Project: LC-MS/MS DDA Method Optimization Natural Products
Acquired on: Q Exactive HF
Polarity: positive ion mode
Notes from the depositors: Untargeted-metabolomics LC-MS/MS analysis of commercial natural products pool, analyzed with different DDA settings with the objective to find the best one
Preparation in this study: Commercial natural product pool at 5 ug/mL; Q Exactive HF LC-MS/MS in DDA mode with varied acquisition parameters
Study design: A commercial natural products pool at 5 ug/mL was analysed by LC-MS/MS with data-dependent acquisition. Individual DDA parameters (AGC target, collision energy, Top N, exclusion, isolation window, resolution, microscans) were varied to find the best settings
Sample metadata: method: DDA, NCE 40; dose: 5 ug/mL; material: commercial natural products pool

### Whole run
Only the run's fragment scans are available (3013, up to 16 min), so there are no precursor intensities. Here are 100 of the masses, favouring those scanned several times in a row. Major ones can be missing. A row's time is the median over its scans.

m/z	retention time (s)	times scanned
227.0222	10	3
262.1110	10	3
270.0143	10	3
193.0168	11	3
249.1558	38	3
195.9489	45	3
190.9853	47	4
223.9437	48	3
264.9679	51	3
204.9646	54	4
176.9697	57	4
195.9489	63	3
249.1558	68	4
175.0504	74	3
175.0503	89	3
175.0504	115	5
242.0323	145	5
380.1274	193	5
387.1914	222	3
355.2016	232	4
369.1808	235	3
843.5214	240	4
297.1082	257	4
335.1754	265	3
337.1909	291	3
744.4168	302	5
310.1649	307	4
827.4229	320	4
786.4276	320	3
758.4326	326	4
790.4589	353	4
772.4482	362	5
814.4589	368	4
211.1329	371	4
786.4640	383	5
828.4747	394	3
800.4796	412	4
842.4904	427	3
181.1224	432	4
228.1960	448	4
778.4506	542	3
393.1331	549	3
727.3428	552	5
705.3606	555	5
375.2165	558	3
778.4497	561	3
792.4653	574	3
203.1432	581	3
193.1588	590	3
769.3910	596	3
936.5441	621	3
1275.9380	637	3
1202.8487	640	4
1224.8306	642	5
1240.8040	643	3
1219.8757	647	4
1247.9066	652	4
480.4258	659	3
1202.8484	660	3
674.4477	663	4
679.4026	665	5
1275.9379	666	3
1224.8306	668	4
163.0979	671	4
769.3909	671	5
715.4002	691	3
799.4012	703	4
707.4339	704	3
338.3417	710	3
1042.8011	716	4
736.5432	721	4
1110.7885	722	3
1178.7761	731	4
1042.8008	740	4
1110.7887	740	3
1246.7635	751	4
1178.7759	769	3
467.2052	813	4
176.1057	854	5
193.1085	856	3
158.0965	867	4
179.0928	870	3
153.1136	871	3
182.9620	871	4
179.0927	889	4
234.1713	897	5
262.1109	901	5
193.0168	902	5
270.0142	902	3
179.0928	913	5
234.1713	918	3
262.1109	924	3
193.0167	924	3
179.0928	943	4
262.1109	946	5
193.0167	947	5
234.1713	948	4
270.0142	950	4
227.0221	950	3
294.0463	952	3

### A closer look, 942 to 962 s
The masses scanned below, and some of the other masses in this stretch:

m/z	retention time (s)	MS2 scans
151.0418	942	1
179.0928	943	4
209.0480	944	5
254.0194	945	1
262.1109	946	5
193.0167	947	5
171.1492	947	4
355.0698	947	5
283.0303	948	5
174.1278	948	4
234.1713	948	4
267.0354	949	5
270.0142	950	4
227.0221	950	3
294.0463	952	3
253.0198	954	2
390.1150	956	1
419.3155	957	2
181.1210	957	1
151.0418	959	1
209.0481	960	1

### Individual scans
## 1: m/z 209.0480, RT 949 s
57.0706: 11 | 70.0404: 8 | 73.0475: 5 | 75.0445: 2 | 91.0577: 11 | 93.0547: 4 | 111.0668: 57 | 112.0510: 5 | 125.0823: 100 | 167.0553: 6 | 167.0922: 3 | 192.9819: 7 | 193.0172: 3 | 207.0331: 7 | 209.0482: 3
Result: Likely metal adduct ion. A better scan would help confirm this. Confidence 0.95.

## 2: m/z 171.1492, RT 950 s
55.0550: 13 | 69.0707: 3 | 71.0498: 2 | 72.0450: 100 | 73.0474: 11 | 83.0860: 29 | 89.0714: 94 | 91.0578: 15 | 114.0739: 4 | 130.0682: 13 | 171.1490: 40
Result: C9H19N2O+; most likely C9H18N2O as [M+H]+. No structure assigned. Confidence 0.88.
Chance of each structure for C9H18N2O [M+H]+:
  3-Cyclohexyl-1,1-dimethylurea, CN(C)C(=O)NC1CCCCC1, p=0.15
  something else, p=0.85
Assigned peaks:
  55.0550: C4H7+ loss of C5H12N2O
  72.0450: C3H6NO+ loss of C6H13N
  83.0860: C6H11+ loss of C3H8N2O
  89.0714: C3H9N2O+ loss of C6H10
  171.1490: precursor

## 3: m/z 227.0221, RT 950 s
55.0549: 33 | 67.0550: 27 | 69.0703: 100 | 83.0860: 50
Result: Likely siloxane background ion. A better scan would help confirm this. Confidence 0.93.

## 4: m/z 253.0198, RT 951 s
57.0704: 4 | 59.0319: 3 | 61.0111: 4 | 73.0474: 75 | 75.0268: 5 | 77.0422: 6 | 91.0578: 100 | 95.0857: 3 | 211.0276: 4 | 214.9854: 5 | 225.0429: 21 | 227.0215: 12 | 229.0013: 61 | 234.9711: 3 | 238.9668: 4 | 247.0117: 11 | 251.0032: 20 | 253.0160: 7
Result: Reads as iron adduct ion (FeC7H17O4S+). Confidence 0.92.

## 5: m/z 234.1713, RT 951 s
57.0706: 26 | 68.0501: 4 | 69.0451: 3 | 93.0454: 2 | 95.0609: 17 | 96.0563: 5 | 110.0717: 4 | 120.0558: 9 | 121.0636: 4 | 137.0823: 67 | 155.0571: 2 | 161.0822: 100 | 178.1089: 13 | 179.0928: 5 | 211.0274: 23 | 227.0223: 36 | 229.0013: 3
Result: C12H20N5+; most likely C12H19N5 as [M+H]+. No structure assigned. Confidence 0.75.
Assigned peaks:
  57.0706: C4H9+ loss of C8H11N5
  95.0609: C5H7N2+ loss of C7H13N3
  96.0563: C4H6N3+ loss of C8H14N2
  110.0717: C5H8N3+ loss of C7H12N2
  120.0558: C6H6N3+ loss of C6H14N2
  137.0823: C6H9N4+ loss of C6H11N
  161.0822: C8H9N4+ loss of C4H11N
  178.1089: C8H12N5+ loss of C4H8

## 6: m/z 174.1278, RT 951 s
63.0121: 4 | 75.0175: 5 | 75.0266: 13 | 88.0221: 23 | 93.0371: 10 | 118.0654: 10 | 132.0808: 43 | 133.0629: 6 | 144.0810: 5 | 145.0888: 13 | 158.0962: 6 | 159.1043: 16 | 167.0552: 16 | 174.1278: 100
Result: [M+H]+ of C12H15N; best candidate, uncertain: 2,2,4-Trimethyl-1,2-dihydroquinoline, CC1=CC(C)(C)Nc2ccccc21. Confidence 0.54.
Chance of each structure for C12H15N [M+H]+:
  2,2,4-Trimethyl-1,2-dihydroquinoline, CC1=CC(C)(C)Nc2ccccc21, p=0.54
  something else, p=0.46
Assigned peaks:
  118.0654: C8H8N+ loss of C4H8
  132.0808: C9H10N+ loss of C3H6
  144.0810: C10H10N+ loss of C2H6
  145.0888: C10H11N+•
  158.0962: C11H12N+ loss of CH4
  159.1043: C11H13N+•
  174.1278: precursor

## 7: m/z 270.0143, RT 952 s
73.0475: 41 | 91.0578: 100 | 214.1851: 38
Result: Likely siloxane background ion. A better scan would help confirm this. Confidence 0.93.

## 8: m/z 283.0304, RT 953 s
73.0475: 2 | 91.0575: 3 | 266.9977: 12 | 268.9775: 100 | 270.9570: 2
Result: Likely inorganic or metal-containing ion. Confidence 0.80.

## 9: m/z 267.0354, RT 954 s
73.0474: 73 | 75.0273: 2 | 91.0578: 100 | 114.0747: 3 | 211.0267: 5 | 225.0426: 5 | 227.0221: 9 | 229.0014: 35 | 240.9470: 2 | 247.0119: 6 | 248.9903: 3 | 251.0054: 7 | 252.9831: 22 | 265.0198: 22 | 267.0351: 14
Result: Likely metal adduct ion. A better scan would help confirm this. Confidence 0.95.

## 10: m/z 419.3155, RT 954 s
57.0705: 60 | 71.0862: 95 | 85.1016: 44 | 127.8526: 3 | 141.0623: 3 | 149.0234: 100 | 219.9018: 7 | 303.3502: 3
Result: C26H43O4+; most likely C26H42O4 as [M+H]+. No structure assigned. Confidence 0.98. Class: Benzene and substituted derivatives.
Assigned peaks:
  57.0705: C4H9+
  71.0862: C5H11+
  85.1016: C6H13+
  149.0234: C8H5O3+

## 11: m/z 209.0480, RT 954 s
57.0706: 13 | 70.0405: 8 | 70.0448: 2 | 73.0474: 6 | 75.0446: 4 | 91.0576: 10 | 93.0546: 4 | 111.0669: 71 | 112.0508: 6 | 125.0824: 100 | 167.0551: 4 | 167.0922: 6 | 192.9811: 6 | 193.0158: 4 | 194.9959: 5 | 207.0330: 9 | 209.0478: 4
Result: Likely metal adduct ion. A better scan would help confirm this. Confidence 0.95.

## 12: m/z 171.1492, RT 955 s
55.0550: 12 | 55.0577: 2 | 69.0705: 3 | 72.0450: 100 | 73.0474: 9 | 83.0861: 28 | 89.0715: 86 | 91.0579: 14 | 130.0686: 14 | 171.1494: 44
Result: C9H19N2O+; most likely C9H18N2O as [M+H]+. No structure assigned. Confidence 0.88.
Chance of each structure for C9H18N2O [M+H]+:
  3-Cyclohexyl-1,1-dimethylurea, CN(C)C(=O)NC1CCCCC1, p=0.15
  something else, p=0.85
Assigned peaks:
  55.0550: C4H7+ loss of C5H12N2O
  72.0450: C3H6NO+ loss of C6H13N
  83.0861: C6H11+ loss of C3H8N2O
  89.0715: C3H9N2O+ loss of C6H10
  171.1494: precursor

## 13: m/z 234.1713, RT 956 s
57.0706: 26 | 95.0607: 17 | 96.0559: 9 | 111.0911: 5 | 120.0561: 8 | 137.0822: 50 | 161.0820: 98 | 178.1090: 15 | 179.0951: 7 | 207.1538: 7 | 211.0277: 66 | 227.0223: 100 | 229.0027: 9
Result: C12H20N5+; most likely C12H19N5 as [M+H]+. No structure assigned. Confidence 0.74.
Assigned peaks:
  57.0706: C4H9+ loss of C8H11N5
  95.0607: C5H7N2+ loss of C7H13N3
  96.0559: C4H6N3+ loss of C8H14N2
  111.0911: C6H11N2+ loss of C6H9N3
  120.0561: C6H6N3+ loss of C6H14N2
  137.0822: C6H9N4+ loss of C6H11N
  161.0820: C8H9N4+ loss of C4H11N
  178.1090: C8H12N5+ loss of C4H8

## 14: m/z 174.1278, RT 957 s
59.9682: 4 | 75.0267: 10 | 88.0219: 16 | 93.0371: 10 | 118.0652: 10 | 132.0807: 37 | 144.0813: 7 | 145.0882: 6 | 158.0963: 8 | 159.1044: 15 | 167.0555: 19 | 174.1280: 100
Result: [M+H]+ of C12H15N; best candidate, uncertain: 2,2,4-Trimethyl-1,2-dihydroquinoline, CC1=CC(C)(C)Nc2ccccc21. Confidence 0.54.
Chance of each structure for C12H15N [M+H]+:
  2,2,4-Trimethyl-1,2-dihydroquinoline, CC1=CC(C)(C)Nc2ccccc21, p=0.54
  something else, p=0.46
Assigned peaks:
  118.0652: C8H8N+ loss of C4H8
  132.0807: C9H10N+ loss of C3H6
  144.0813: C10H10N+ loss of C2H6
  145.0882: C10H11N+•
  158.0963: C11H12N+ loss of CH4
  159.1044: C11H13N+•
  174.1280: precursor

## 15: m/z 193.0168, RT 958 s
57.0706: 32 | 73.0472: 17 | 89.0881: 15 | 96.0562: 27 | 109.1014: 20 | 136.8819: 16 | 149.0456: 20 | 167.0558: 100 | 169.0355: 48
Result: Likely siloxane background ion. Confidence 0.95.

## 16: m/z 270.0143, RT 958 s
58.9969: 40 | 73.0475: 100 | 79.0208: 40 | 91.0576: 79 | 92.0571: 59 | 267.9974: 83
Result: Likely siloxane background ion. A better scan would help confirm this. Confidence 0.93.

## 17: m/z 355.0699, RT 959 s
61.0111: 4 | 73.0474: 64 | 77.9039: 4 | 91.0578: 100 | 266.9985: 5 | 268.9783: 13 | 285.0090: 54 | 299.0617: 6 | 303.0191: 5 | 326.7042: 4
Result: Likely siloxane background ion. Confidence 0.95.

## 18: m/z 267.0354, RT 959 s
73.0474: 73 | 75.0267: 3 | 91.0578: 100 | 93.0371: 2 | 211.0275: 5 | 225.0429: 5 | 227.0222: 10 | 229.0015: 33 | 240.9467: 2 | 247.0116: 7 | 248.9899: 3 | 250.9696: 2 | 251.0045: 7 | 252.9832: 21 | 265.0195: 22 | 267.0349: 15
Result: Likely metal adduct ion. A better scan would help confirm this. Confidence 0.95.

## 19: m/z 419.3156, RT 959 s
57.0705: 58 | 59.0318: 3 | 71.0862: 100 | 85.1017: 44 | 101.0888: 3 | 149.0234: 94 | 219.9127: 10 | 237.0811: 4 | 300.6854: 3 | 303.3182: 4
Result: C26H43O4+; most likely C26H42O4 as [M+H]+. No structure assigned. Confidence 0.97. Class: Benzene and substituted derivatives.
Assigned peaks:
  57.0705: C4H9+
  71.0862: C5H11+
  85.1017: C6H13+
  149.0234: C8H5O3+

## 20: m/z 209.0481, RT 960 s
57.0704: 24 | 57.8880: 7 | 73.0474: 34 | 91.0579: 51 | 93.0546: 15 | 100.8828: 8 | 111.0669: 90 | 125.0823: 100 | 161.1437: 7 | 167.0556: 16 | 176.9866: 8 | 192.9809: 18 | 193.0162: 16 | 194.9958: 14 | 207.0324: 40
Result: Likely metal adduct ion. A better scan would help confirm this. Confidence 0.95.

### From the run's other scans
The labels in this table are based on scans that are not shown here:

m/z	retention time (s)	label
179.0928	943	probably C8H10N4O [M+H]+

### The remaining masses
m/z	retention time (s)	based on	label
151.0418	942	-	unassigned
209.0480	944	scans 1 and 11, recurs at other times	probably a metal adduct ion (perhaps background, or a peak's tail)
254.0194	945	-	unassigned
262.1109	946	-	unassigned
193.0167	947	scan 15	probably a siloxane background ion
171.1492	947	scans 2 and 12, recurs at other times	probably C9H18N2O [M+H]+ (perhaps background, or a peak's tail)
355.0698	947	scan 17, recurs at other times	probably a siloxane background ion (perhaps background, or a peak's tail)
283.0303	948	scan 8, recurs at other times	probably an inorganic or metal-containing ion (perhaps background, or a peak's tail)
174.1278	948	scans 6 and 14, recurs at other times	tentatively 2,2,4-Trimethyl-1,2-dihydroquinoline, C12H15N [M+H]+, usually a lab contaminant (perhaps background, or a peak's tail)
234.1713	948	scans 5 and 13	probably C12H19N5 [M+H]+
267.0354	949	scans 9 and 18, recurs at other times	probably a metal adduct ion (perhaps background, or a peak's tail)
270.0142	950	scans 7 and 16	probably a siloxane background ion
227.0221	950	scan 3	probably a siloxane background ion
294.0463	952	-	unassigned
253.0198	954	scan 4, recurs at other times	probably an iron adduct ion (perhaps background, or a peak's tail)
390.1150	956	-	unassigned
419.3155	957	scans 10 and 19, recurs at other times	probably C26H42O4 [M+H]+ (perhaps background, or a peak's tail)
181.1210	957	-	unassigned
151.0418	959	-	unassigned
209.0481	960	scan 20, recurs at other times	probably a metal adduct ion (perhaps background, or a peak's tail)